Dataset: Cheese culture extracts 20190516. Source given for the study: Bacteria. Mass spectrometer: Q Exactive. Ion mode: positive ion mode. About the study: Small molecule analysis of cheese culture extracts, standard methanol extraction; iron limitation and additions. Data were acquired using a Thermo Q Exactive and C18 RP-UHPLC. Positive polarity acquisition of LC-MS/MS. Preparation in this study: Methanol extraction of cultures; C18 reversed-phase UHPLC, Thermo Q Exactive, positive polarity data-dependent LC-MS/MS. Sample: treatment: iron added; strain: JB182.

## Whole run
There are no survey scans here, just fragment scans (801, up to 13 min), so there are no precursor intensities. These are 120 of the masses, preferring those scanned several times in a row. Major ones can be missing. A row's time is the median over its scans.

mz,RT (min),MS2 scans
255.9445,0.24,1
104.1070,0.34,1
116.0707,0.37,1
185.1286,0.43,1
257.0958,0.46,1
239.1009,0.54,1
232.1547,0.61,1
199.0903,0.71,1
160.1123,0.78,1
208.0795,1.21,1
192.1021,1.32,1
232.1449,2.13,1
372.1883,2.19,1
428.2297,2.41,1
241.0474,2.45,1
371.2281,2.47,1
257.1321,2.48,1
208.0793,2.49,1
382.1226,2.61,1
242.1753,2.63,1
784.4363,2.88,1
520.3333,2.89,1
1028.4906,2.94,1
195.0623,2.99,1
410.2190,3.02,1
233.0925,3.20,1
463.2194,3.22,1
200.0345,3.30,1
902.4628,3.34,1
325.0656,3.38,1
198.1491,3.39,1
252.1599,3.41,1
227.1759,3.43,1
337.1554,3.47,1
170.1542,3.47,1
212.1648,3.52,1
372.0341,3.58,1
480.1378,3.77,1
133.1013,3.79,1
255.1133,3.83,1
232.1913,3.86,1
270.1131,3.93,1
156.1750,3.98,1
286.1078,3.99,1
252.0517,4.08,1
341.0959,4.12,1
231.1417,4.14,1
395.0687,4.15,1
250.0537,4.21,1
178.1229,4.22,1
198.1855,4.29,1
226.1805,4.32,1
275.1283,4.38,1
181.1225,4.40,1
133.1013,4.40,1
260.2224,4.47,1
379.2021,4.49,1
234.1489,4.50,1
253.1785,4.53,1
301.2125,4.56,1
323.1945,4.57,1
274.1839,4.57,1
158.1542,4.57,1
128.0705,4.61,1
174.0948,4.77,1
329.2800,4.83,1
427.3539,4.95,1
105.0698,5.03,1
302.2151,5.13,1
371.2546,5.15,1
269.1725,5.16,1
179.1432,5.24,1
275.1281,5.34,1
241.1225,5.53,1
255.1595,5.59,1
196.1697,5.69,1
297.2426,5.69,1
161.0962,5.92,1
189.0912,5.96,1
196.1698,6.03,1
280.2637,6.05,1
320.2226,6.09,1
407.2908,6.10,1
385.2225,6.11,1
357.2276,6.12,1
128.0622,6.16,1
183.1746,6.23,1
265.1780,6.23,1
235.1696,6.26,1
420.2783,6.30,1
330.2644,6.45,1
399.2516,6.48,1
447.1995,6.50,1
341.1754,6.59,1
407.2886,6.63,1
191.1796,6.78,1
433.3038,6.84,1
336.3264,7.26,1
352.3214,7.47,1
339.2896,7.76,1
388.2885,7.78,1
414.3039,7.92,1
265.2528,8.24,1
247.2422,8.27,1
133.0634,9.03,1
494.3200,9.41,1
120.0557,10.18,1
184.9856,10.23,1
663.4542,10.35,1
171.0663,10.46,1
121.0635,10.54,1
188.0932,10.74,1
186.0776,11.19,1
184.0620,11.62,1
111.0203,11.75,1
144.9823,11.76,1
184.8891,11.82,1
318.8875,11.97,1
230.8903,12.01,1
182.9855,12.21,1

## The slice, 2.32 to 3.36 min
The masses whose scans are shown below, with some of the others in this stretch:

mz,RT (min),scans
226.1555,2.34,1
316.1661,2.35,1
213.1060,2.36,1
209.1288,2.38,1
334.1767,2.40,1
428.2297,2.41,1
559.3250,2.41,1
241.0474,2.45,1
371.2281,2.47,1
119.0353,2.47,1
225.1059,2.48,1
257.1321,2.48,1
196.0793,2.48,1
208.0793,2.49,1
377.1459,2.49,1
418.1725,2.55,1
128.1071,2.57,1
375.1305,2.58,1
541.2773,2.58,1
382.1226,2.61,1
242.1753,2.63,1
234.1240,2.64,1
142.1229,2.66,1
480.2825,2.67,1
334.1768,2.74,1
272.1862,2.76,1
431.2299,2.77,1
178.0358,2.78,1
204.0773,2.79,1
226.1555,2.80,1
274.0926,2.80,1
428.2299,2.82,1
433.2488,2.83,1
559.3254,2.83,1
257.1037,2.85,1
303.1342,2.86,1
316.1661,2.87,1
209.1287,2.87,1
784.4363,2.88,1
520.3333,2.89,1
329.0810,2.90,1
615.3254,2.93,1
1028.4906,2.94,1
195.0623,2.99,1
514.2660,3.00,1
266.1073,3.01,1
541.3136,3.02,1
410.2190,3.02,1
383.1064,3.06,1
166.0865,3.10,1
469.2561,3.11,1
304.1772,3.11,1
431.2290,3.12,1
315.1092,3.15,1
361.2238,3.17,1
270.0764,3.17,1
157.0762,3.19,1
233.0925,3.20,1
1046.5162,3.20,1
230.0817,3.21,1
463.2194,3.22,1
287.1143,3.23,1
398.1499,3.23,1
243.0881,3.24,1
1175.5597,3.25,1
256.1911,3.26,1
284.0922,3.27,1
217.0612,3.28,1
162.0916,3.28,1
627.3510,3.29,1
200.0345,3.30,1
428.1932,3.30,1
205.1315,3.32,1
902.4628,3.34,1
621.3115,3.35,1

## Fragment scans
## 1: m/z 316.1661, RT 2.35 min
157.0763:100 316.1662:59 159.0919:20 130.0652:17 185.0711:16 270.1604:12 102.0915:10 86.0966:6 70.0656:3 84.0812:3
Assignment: The ion is C17H22N3O3+. Estimated probability 1.00.
Peak assignments: 86.0966 = C5H12N+ | 102.0915 = C5H12NO+ | 130.0652 = C9H8N+ | 157.0763 = C10H9N2+ | 159.0919 = C10H11N2+ | 185.0711 = C11H9N2O+ | 270.1604 = C16H20N3O+ loss of CH2O2 | 316.1662 = C17H22N3O3+ precursor

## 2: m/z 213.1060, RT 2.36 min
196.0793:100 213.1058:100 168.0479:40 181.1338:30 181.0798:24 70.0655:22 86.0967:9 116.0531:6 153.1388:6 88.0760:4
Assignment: Ion C10H17N2OS+, likely [M+H]+ of C10H16N2OS; structure open. Estimated probability 0.78.
Peak assignments: 70.0655 = C4H8N+ | 86.0967 = C5H12N+ | 116.0531 = C5H10NS+ loss of C5H7NO | 153.1388 = C9H17N2+ loss of COS | 168.0479 = C8H10NOS+ loss of C2H7N | 181.0798 = C9H13N2S+ loss of CH4O | 181.1338 = C10H17N2O+ loss of S | 196.0793 = C10H14NOS+ loss of NH3 | 213.1058 = C10H17N2OS+ precursor

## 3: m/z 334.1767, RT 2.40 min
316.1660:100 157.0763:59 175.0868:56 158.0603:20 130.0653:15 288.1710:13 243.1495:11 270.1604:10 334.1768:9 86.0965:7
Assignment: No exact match. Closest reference: a known compound, CC(C)CC1NC(=O)C2CC3(O)c4ccccc4NC3N2C1=O ([M+H]+ 316.1656), shifted by +18.0106 (+H2O). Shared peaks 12, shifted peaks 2. Ion formula C17H24N3O4+. Treat the relationship as a lead only.
Peak assignments: 86.0965 = C5H12N+ | 130.0653 = C9H8N+ | 157.0763 = C10H9N2+ | 158.0603 = C10H8NO+ | 175.0868 = C10H11N2O+ | 243.1495 = C15H19N2O+ loss of C2H5NO3 | 270.1604 = C16H20N3O+ loss of CH2O2 + H2O | 288.1710 = C16H22N3O2+ loss of CH2O2 | 316.1660 = C17H22N3O3+ loss of H2O | 334.1768 = C17H24N3O4+ precursor

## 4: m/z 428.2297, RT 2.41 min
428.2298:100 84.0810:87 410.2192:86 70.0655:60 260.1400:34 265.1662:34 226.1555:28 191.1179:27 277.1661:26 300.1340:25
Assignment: The ion is C22H30N5O4+. Estimated probability 0.98.
Peak assignments: 70.0655 = C4H8N+ | 84.0810 = C5H10N+ | 191.1179 = C11H15N2O+ | 226.1555 = C11H20N3O2+ | 260.1400 = C14H18N3O2+ | 265.1662 = C13H21N4O2+ | 277.1661 = C14H21N4O2+ | 300.1340 = C16H18N3O3+ | 410.2192 = C22H28N5O3+ loss of H2O | 428.2298 = C22H30N5O4+ precursor

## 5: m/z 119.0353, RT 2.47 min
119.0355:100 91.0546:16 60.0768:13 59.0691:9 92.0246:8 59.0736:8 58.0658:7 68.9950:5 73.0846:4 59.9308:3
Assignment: Precursor loses HCN to 92.0246. By mass alone: 92.0246 C4H2N3+.

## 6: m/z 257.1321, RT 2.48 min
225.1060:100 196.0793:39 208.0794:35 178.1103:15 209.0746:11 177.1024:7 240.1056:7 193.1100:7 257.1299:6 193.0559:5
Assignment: The ion is C12H21N2O2S+. Estimated probability 0.96.
Peak assignments: 177.1024 = C10H13N2O+ | 178.1103 = C10H14N2O+• | 196.0793 = C10H14NOS+ loss of C2H7NO | 208.0794 = C11H14NOS+ | 209.0746 = C10H13N2OS+ | 225.1060 = C11H17N2OS+ loss of CH4O | 240.1056 = C12H18NO2S+ loss of NH3 | 257.1299 = C12H21N2O2S+ precursor

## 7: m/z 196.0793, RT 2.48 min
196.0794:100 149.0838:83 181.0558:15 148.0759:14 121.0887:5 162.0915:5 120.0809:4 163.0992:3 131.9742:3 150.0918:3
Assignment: The ion is C10H14NOS+. Estimated probability 0.98.
Peak assignments: 120.0809 = C8H10N+ loss of C2H4OS | 148.0759 = C9H10NO+ loss of CH4S | 149.0838 = C9H11NO+• | 162.0915 = C10H12NO+ loss of H2S | 181.0558 = C9H11NOS+• | 196.0794 = C10H14NOS+ precursor

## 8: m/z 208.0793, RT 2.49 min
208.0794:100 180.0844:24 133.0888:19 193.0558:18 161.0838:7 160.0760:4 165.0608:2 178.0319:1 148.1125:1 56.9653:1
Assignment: The ion is C11H14NOS+. Estimated probability 0.95.
Peak assignments: 148.1125 = C10H14N+ loss of COS | 160.0760 = C10H10NO+ loss of CH4S | 161.0838 = C10H11NO+• | 178.0319 = C9H8NOS+ loss of C2H6 | 180.0844 = C10H14NS+ loss of CO | 193.0558 = C10H11NOS+• | 208.0794 = C11H14NOS+ precursor

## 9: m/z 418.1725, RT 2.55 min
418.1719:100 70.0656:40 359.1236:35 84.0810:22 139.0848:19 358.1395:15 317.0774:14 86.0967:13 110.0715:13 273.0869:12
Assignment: Ion C19H24N5O6+, likely [M+H]+ of C19H23N5O6; structure open. Estimated probability 0.86.
Peak assignments: 70.0656 = C4H8N+ | 84.0810 = C5H10N+ | 86.0967 = C5H12N+ | 110.0715 = C5H8N3+ | 139.0848 = C5H9N5+• | 273.0869 = C14H13N2O4+ | 317.0774 = C15H13N2O6+ | 358.1395 = C18H20N3O5+ loss of CH4N2O | 359.1236 = C18H19N2O6+ loss of CH5N3 | 418.1719 = C19H24N5O6+ precursor

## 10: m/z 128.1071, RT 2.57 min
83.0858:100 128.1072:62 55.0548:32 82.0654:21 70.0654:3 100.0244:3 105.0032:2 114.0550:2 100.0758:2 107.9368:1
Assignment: The ion is C7H14NO+. Estimated probability 1.00.
Peak assignments: 55.0548 = C4H7+ loss of C3H7NO | 82.0654 = C5H8N+ loss of C2H6O | 83.0858 = C6H11+ loss of CH3NO | 128.1072 = C7H14NO+ precursor
Candidates for C7H13NO [M+H]+, with the chance of each: N-Cyclohexylformamide, O=CNC1CCCCC1, p=0.41 | other, p=0.59

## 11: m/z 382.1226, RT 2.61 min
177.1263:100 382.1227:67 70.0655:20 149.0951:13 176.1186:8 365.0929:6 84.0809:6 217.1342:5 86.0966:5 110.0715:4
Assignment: Ion C20H20N3O3S+; neutral C20H19N3O3S, RDBE 13; structure open.
Peak assignments: 70.0655 = C4H8N+ | 84.0809 = C5H10N+ | 86.0966 = C5H12N+ | 149.0951 = C8H11N3+• | 176.1186 = C10H14N3+ | 177.1263 = C10H15N3+• | 382.1227 = C20H20N3O3S+ precursor

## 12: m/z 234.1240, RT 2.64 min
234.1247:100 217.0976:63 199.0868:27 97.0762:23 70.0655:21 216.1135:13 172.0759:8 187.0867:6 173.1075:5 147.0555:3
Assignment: Ion C12H16N3O2+, likely [M+H]+ of C12H15N3O2; structure open. Estimated probability 0.78.
Peak assignments: 70.0655 = C4H8N+ | 97.0762 = C5H9N2+ | 147.0555 = C8H7N2O+ loss of C4H9NO | 172.0759 = C11H10NO+ loss of CH6N2O | 173.1075 = C11H13N2+ loss of CH3NO2 | 187.0867 = C11H11N2O+ loss of CH5NO | 199.0868 = C12H11N2O+ loss of H2O + NH3 | 216.1135 = C12H14N3O+ loss of H2O | 217.0976 = C12H13N2O2+ loss of NH3 | 234.1247 = C12H16N3O2+ precursor
Candidates for C12H15N3O2 [M+H]+, with the chance of each: 3'-aminospiro[1H-3,1-benzoxazine-2,2'-piperidine]-4-one, NC1CCCNC12Nc1ccccc1C(=O)O2, p=0.07 | O=C1NC2CCCNC2(O)Nc2ccccc21, p=0.04 | other, p=0.89

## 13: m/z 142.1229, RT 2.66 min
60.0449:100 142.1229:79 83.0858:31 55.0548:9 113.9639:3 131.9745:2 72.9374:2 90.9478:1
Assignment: Ion C8H16NO+, likely [M+H]+ of C8H15NO; structure open. Estimated probability 0.92.
Peak assignments: 55.0548 = C4H7+ loss of C4H9NO | 60.0449 = C2H6NO+ loss of C6H10 | 83.0858 = C6H11+ loss of C2H5NO | 142.1229 = C8H16NO+ precursor
Candidates for C8H15NO [M+H]+, with the chance of each: N-Cyclohexylacetamide, CC(=O)NC1CCCCC1, p=0.47 | other, p=0.53

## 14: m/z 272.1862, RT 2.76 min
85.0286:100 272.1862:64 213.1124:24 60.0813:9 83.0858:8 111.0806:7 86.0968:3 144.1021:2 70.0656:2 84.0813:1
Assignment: Level 3: CAR 7:1 | C14H25NO4 | [M+H]+.
Peak assignments: 60.0813 = C3H10N+ | 83.0858 = C6H11+ | 85.0286 = C4H5O2+ | 111.0806 = C7H11O+ | 213.1124 = C11H17O4+ loss of C3H9N | 272.1862 = C14H26NO4+ precursor

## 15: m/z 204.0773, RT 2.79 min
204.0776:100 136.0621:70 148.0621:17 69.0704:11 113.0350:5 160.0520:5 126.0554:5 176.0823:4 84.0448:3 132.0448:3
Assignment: By mass alone: 148.0621 C6H6N5+, 136.0621 C5H6N5+, 126.0554 C6H8NO2+, 69.0704 C5H9+. Commonly read as 136.0621 (protonated adenine), though other structures fit.

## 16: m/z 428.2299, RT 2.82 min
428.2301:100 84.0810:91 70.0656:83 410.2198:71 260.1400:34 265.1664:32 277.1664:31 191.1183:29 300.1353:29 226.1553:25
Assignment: The ion is C22H30N5O4+. Estimated probability 0.98.
Peak assignments: 70.0656 = C4H8N+ | 84.0810 = C5H10N+ | 191.1183 = C11H15N2O+ | 226.1553 = C11H20N3O2+ | 260.1400 = C14H18N3O2+ | 265.1664 = C13H21N4O2+ | 277.1664 = C14H21N4O2+ | 300.1353 = C16H18N3O3+ | 410.2198 = C22H28N5O3+ loss of H2O | 428.2301 = C22H30N5O4+ precursor

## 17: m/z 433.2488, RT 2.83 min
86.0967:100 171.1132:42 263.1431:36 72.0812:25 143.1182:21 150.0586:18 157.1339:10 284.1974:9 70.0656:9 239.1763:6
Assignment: Ion C19H37N4O5S+, likely [M+H]+ of C19H36N4O5S; structure open. Estimated probability 0.98. Likely class: Polypeptides.
Peak assignments: 70.0656 = C4H8N+ | 72.0812 = C4H10N+ | 86.0967 = C5H12N+ | 143.1182 = C7H15N2O+ | 150.0586 = C5H12NO2S+ | 157.1339 = C8H17N2O+ | 171.1132 = C8H15N2O2+ | 239.1763 = C13H23N2O2+ | 263.1431 = C11H23N2O3S+ | 284.1974 = C14H26N3O3+

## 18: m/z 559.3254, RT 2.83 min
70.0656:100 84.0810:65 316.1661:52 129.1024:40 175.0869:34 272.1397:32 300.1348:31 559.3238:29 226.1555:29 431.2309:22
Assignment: Tentative composition C28H43N6O6+. Estimated probability 0.69.
Peak assignments: 70.0656 = C4H8N+ | 84.0810 = C5H10N+ | 129.1024 = C6H13N2O+ | 175.0869 = C10H11N2O+ | 226.1555 = C11H20N3O2+ | 272.1397 = C15H18N3O2+ | 300.1348 = C16H18N3O3+ | 316.1661 = C17H22N3O3+ | 559.3238 = C28H43N6O6+ precursor

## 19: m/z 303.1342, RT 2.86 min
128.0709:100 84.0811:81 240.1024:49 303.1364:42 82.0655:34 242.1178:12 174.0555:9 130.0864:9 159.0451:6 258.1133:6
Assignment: The ion is C16H19N2O4+. Estimated probability 0.98.
Peak assignments: 82.0655 = C5H8N+ | 84.0811 = C5H10N+ | 128.0709 = C6H10NO2+ | 130.0864 = C6H12NO2+ | 159.0451 = C10H7O2+ | 174.0555 = C10H8NO2+ | 240.1024 = C15H14NO2+ loss of CH5NO2 | 242.1178 = C15H16NO2+ loss of CH3NO2 | 258.1133 = C15H16NO3+ loss of CH3NO | 303.1364 = C16H19N2O4+ precursor
Candidates for C16H18N2O4 [M+H]+, with the chance of each: 2-amino-6-[(1,4-dioxonaphthalen-2-yl)amino]hexanoic acid, NC(CCCCNC1=CC(=O)c2ccccc2C1=O)C(=O)O, p=0.22 | 6-amino-2-[(1,4-dioxonaphthalen-2-yl)amino]hexanoic acid, NCCCCC(NC1=CC(=O)c2ccccc2C1=O)C(=O)O, p=0.12 | NC(CCCCNC1=CC(=O)C(=O)c2ccccc21)C(=O)O (in silico), p=0.06 | other, p=0.60

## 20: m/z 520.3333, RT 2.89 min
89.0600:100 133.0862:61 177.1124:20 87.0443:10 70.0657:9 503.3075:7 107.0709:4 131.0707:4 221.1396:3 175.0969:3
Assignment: The ion is C22H50NO12+. Estimated probability 0.98. Likely class: Organooxygen compounds.
Peak assignments: 87.0443 = C4H7O2+ | 89.0600 = C4H9O2+ | 133.0862 = C6H13O3+ | 177.1124 = C8H17O4+ | 503.3075 = C22H47O12+ loss of NH3

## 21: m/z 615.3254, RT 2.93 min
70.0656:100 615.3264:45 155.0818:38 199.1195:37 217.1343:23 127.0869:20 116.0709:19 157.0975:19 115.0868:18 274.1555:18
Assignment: By mass alone: 157.0975 C7H13N2O2+, 155.0818 C7H11N2O2+, 127.0869 C6H11N2O+, 116.0709 C5H10NO2+, 115.0868 C5H11N2O+, 70.0656 C4H8N+. Commonly read as 70.0656 (proline immonium), though other structures fit.

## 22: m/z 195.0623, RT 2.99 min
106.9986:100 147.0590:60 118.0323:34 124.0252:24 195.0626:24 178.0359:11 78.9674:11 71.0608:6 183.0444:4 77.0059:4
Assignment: The ion is C6H15N2OS2+. Estimated probability 0.99.
Peak assignments: 71.0608 = C3H7N2+ | 77.0059 = C2H5OS+ | 78.9674 = CH3S2+ | 106.9986 = C3H7S2+ loss of C3H8N2O | 118.0323 = C4H8NOS+ loss of C2H7NS | 124.0252 = C3H10NS2+ loss of C3H5NO | 147.0590 = C5H11N2OS+ loss of CH4S | 178.0359 = C6H12NOS2+ loss of NH3 | 195.0626 = C6H15N2OS2+ precursor

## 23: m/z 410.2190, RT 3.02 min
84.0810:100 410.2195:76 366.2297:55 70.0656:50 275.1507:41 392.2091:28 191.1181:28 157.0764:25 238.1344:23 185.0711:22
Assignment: Tentative composition C22H28N5O3+. Estimated probability 0.52.
Peak assignments: 70.0656 = C4H8N+ | 84.0810 = C5H10N+ | 157.0764 = C10H9N2+ | 185.0711 = C11H9N2O+ | 191.1181 = C11H15N2O+ | 238.1344 = C15H16N3+ | 275.1507 = C14H19N4O2+ | 366.2297 = C21H28N5O+ loss of CO2 | 392.2091 = C22H26N5O2+ loss of H2O | 410.2195 = C22H28N5O3+ precursor

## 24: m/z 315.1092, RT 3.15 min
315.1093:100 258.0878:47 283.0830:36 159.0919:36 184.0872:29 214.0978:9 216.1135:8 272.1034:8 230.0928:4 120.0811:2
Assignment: Ion C15H15N4O4+, likely [M+H]+ of C15H14N4O4; structure open. Estimated probability 0.97. Likely class: Pteridines and derivatives.
Peak assignments: 120.0811 = C8H10N+ | 159.0919 = C10H11N2+ | 184.0872 = C11H10N3+ | 214.0978 = C12H12N3O+ | 216.1135 = C12H14N3O+ loss of C3HNO3 | 230.0928 = C12H12N3O2+ loss of C3H3NO2 | 258.0878 = C13H12N3O3+ loss of C2H3NO | 272.1034 = C14H14N3O3+ loss of HNCO | 283.0830 = C14H11N4O3+ loss of CH4O | 315.1093 = C15H15N4O4+ precursor

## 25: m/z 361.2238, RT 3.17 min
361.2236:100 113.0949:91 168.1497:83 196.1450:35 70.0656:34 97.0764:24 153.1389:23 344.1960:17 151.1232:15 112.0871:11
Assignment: Tentative composition C19H29N4O3+. Estimated probability 0.77.
Peak assignments: 70.0656 = C4H8N+ | 97.0764 = C5H9N2+ | 112.0871 = C5H10N3+ | 151.1232 = C9H15N2+ | 153.1389 = C9H17N2+ | 168.1497 = C9H18N3+ | 196.1450 = C10H18N3O+ | 361.2236 = C19H29N4O3+ precursor

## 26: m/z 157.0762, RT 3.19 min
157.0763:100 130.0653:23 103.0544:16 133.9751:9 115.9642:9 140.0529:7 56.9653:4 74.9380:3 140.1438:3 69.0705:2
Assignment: The ion is C10H9N2+. Estimated probability 1.00.
Peak assignments: 103.0544 = C8H7+ loss of C2H2N2 | 130.0653 = C9H8N+ loss of HCN | 157.0763 = C10H9N2+ precursor

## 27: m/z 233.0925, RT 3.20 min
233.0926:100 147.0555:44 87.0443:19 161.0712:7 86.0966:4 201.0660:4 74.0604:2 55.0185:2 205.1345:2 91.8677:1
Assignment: Ion C12H13N2O3+, likely [M+H]+ of C12H12N2O3; structure open. Estimated probability 0.95.
Peak assignments: 74.0604 = C3H8NO+ | 87.0443 = C4H7O2+ | 147.0555 = C8H7N2O+ loss of C4H6O2 | 161.0712 = C9H9N2O+ loss of C3H4O2 | 201.0660 = C11H9N2O2+ loss of CH4O | 233.0926 = C12H13N2O3+ precursor
Candidates for C12H12N2O3 [M+H]+, with the chance of each: methyl 3-(4-oxoquinazolin-3-yl)propanoate, COC(=O)CCn1cnc2ccccc2c1=O, p=0.23 | other, p=0.77

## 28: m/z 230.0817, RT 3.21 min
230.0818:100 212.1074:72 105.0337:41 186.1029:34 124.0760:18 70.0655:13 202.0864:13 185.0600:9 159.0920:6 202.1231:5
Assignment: Tentative composition C13H12NO3+.

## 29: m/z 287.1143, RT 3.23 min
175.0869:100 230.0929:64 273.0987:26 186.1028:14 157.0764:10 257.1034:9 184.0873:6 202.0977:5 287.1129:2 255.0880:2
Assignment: Ion C14H15N4O3+, likely [M+H]+ of C14H14N4O3; structure open. Estimated probability 0.96. Likely class: Pteridines and derivatives.
Peak assignments: 157.0764 = C10H9N2+ | 175.0869 = C10H11N2O+ | 184.0873 = C11H10N3+ | 186.1028 = C11H12N3+ | 202.0977 = C11H12N3O+ loss of C3H3NO2 | 230.0929 = C12H12N3O2+ loss of C2H3NO | 257.1034 = C13H13N4O2+ loss of CH2O | 273.0987 = C13H13N4O3+ loss of CH2 | 287.1129 = C14H15N4O3+ precursor
Candidates for C14H14N4O3 [M+H]+, with the chance of each: 10-(methoxymethyl)-7,8-dimethylbenzo[g]pteridine-2,4-dione, COCn1c2nc(=O)[nH]c(=O)c-2nc2cc(C)c(C)cc21, p=0.32 | 10-(2-hydroxyethyl)-7,8-dimethylbenzo[g]pteridine-2,4-dione, Cc1cc2nc3c(=O)[nH]c(=O)nc-3n(CCO)c2cc1C, p=0.08 | COCn1c(=O)nc(O)c2nc3cc(C)c(C)cc3nc21 (in silico), p=0.04 | Cc1cc2c(cc1C)[n+]([O-])c1c(=O)n(C)c(=O)nc-1n2C, p=0.03 | other, p=0.53

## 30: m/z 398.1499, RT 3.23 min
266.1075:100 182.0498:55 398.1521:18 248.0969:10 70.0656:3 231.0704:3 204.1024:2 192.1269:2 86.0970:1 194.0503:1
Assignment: [M+H]+ of C16H23N5O5S, probably 2-Methylthioribosyl-trans-zeatin, CSc1nc(NCC=C(C)CO)c2ncn(C3OC(CO)C(O)C3O)c2n1. Estimated probability 0.71.
Peak assignments: 182.0498 = C6H8N5S+ | 248.0969 = C11H14N5S+ | 266.1075 = C11H16N5OS+ (*n1cnc2c(NCC=C(C)CO)nc(SC)nc21) | 398.1521 = C16H24N5O5S+ precursor
Candidates for C16H23N5O5S [M+H]+, with the chance of each: 2-Methylthioribosyl-trans-zeatin, CSc1nc(NCC=C(C)CO)c2ncn(C3OC(CO)C(O)C3O)c2n1, p=0.71 | other, p=0.29

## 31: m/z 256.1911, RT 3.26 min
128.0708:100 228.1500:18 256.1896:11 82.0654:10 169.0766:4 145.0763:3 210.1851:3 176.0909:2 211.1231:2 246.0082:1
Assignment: The ion is C14H26NO3+. Estimated probability 0.96.
Peak assignments: 82.0654 = C5H8N+ | 128.0708 = C6H10NO2+ | 256.1896 = C14H26NO3+ precursor

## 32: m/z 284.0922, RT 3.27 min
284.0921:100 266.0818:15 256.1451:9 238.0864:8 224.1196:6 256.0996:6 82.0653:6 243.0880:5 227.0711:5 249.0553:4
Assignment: The ion is C16H14NO4+. Estimated probability 0.94.
Peak assignments: 82.0653 = C5H8N+ | 227.0711 = C14H11O3+ loss of C2H3NO | 238.0864 = C15H12NO2+ loss of CH2O2 | 249.0553 = C16H9O3+ loss of H2O + NH3 | 266.0818 = C16H12NO3+ loss of H2O | 284.0921 = C16H14NO4+ precursor
Candidates for C16H13NO4 [M+H]+, with the chance of each: Virstatin, O=C(O)CCCN1C(=O)c2cccc3cccc(c23)C1=O, p=0.21 | CCc1[nH]c2ccccc2c1C1=C(O)C(=O)C=C(O)C1=O, p=0.04 | Cc1ccc2c(C3=C(O)C(=O)C=C(O)C3=O)c(C)[nH]c2c1, p=0.03 | other, p=0.72

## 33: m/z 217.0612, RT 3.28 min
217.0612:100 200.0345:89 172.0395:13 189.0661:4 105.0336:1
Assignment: The ion is C11H9N2O3+. Estimated probability 1.00.
Peak assignments: 172.0395 = C10H6NO2+ loss of CH3NO | 189.0661 = C10H9N2O2+ loss of CO | 200.0345 = C11H6NO3+ loss of NH3 | 217.0612 = C11H9N2O3+ precursor

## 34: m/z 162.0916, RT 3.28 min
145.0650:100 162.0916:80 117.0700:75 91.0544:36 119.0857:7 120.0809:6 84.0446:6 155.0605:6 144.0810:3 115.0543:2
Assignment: The ion is C10H12NO+. Estimated probability 0.99.
Peak assignments: 84.0446 = C4H6NO+ loss of C6H6 | 91.0544 = C7H7+ loss of C3H5NO | 117.0700 = C9H9+ loss of CH3NO | 119.0857 = C9H11+ loss of HNCO | 120.0809 = C8H10N+ loss of C2H2O | 145.0650 = C10H9O+ loss of NH3 | 162.0916 = C10H12NO+ precursor

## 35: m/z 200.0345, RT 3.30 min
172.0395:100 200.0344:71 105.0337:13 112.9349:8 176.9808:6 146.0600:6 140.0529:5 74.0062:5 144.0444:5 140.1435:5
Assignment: The ion is C11H6NO3+. This ion alone may not settle the call. Estimated probability 0.98.
Peak assignments: 144.0444 = C9H6NO+ loss of C2O2 | 172.0395 = C10H6NO2+ loss of CO | 200.0344 = C11H6NO3+ precursor

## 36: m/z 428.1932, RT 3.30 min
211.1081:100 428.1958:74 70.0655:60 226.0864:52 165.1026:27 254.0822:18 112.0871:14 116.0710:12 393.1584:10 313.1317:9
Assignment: Ion C21H26N5O5+, likely [M+H]+ of C21H25N5O5; structure open. Estimated probability 0.94.
Peak assignments: 70.0655 = C4H8N+ | 112.0871 = C5H10N3+ | 116.0710 = C5H10NO2+ | 165.1026 = C9H13N2O+ | 211.1081 = C10H15N2O3+ | 226.0864 = C14H12NO2+ | 254.0822 = C15H12NO3+ | 428.1958 = C21H26N5O5+ precursor

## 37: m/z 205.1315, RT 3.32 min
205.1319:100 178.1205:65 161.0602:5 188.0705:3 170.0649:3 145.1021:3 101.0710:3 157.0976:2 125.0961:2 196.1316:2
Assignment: The ion is C10H18N2NaO+. Estimated probability 0.94.
Peak assignments: 101.0710 = C4H9N2O+ | 178.1205 = C9H17NNaO+ loss of HCN | 205.1319 = C10H18N2NaO+ precursor

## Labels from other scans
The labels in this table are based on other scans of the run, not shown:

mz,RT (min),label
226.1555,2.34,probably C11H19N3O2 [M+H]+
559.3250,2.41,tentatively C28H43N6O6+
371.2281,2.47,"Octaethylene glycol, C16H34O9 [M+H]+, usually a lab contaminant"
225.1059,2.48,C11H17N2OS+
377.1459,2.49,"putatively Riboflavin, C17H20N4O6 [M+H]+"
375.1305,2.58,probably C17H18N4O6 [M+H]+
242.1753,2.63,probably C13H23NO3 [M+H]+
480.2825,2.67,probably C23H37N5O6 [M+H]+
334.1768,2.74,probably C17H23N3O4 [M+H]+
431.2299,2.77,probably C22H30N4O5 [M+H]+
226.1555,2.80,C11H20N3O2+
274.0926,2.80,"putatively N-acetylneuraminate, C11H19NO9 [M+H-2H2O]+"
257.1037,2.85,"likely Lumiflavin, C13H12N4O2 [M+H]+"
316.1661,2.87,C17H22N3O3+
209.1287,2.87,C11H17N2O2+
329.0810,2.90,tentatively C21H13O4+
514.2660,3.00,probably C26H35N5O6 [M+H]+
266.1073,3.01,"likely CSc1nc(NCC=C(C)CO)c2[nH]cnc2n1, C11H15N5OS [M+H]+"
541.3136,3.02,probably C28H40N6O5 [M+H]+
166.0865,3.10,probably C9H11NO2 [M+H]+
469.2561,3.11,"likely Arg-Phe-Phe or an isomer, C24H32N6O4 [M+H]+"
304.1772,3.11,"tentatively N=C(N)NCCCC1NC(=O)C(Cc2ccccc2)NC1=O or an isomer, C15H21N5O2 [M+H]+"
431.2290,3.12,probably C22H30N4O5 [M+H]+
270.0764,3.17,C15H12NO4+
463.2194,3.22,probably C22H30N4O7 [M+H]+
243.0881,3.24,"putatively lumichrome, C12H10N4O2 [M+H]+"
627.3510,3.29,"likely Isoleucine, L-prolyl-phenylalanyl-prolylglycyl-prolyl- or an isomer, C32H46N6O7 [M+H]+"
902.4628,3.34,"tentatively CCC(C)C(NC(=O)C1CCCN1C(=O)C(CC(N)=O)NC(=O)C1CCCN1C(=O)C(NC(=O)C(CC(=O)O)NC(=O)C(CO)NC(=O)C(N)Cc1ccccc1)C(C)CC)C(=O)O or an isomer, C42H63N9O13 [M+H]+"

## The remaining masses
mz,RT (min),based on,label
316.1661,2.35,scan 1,C17H22N3O3+
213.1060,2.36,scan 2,probably C10H16N2OS [M+H]+
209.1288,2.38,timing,probably [M+H-NH3]+ of the molecule that gives 226.1555 (C11H19N3O2)
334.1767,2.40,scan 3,C17H24N3O4+
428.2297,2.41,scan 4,C22H30N5O4+
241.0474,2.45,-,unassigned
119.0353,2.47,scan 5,unassigned
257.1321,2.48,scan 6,C12H21N2O2S+
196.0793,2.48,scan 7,C10H14NOS+
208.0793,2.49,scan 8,C11H14NOS+
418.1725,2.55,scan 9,probably C19H23N5O6 [M+H]+
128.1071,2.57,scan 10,C7H14NO+
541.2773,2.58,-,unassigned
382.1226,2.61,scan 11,C20H20N3O3S+
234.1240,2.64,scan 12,probably C12H15N3O2 [M+H]+
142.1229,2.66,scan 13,probably C8H15NO [M+H]+
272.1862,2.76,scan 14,"CAR 7:1, C14H25NO4 [M+H]+"
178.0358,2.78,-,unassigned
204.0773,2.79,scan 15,unassigned
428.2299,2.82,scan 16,C22H30N5O4+
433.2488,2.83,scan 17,probably C19H36N4O5S [M+H]+
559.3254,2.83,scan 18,tentatively C28H43N6O6+
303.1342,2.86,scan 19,C16H19N2O4+
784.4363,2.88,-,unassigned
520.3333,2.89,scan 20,C22H50NO12+
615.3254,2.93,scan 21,unassigned
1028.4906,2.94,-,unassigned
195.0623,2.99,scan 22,C6H15N2OS2+
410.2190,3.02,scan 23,tentatively C22H28N5O3+
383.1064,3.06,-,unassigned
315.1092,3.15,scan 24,probably C15H14N4O4 [M+H]+
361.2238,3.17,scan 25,tentatively C19H29N4O3+
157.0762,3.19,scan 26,C10H9N2+
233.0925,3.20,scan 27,probably C12H12N2O3 [M+H]+
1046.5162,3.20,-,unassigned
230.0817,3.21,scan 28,tentatively C13H12NO3+
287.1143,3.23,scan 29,probably C14H14N4O3 [M+H]+
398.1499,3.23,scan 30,"likely 2-Methylthioribosyl-trans-zeatin, C16H23N5O5S [M+H]+"
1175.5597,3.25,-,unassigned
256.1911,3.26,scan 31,C14H26NO3+
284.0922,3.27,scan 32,C16H14NO4+
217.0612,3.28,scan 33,C11H9N2O3+
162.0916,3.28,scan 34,C10H12NO+
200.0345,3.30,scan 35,probably C11H6NO3+
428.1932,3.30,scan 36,probably C21H25N5O5 [M+H]+
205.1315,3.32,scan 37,C10H18N2NaO+
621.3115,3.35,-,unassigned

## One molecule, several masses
- At 2.34 min, 2 masses probably come from one molecule, C11H19N3O2: 226.1555 [M+H]+ and 209.1288 [M+H-NH3]+.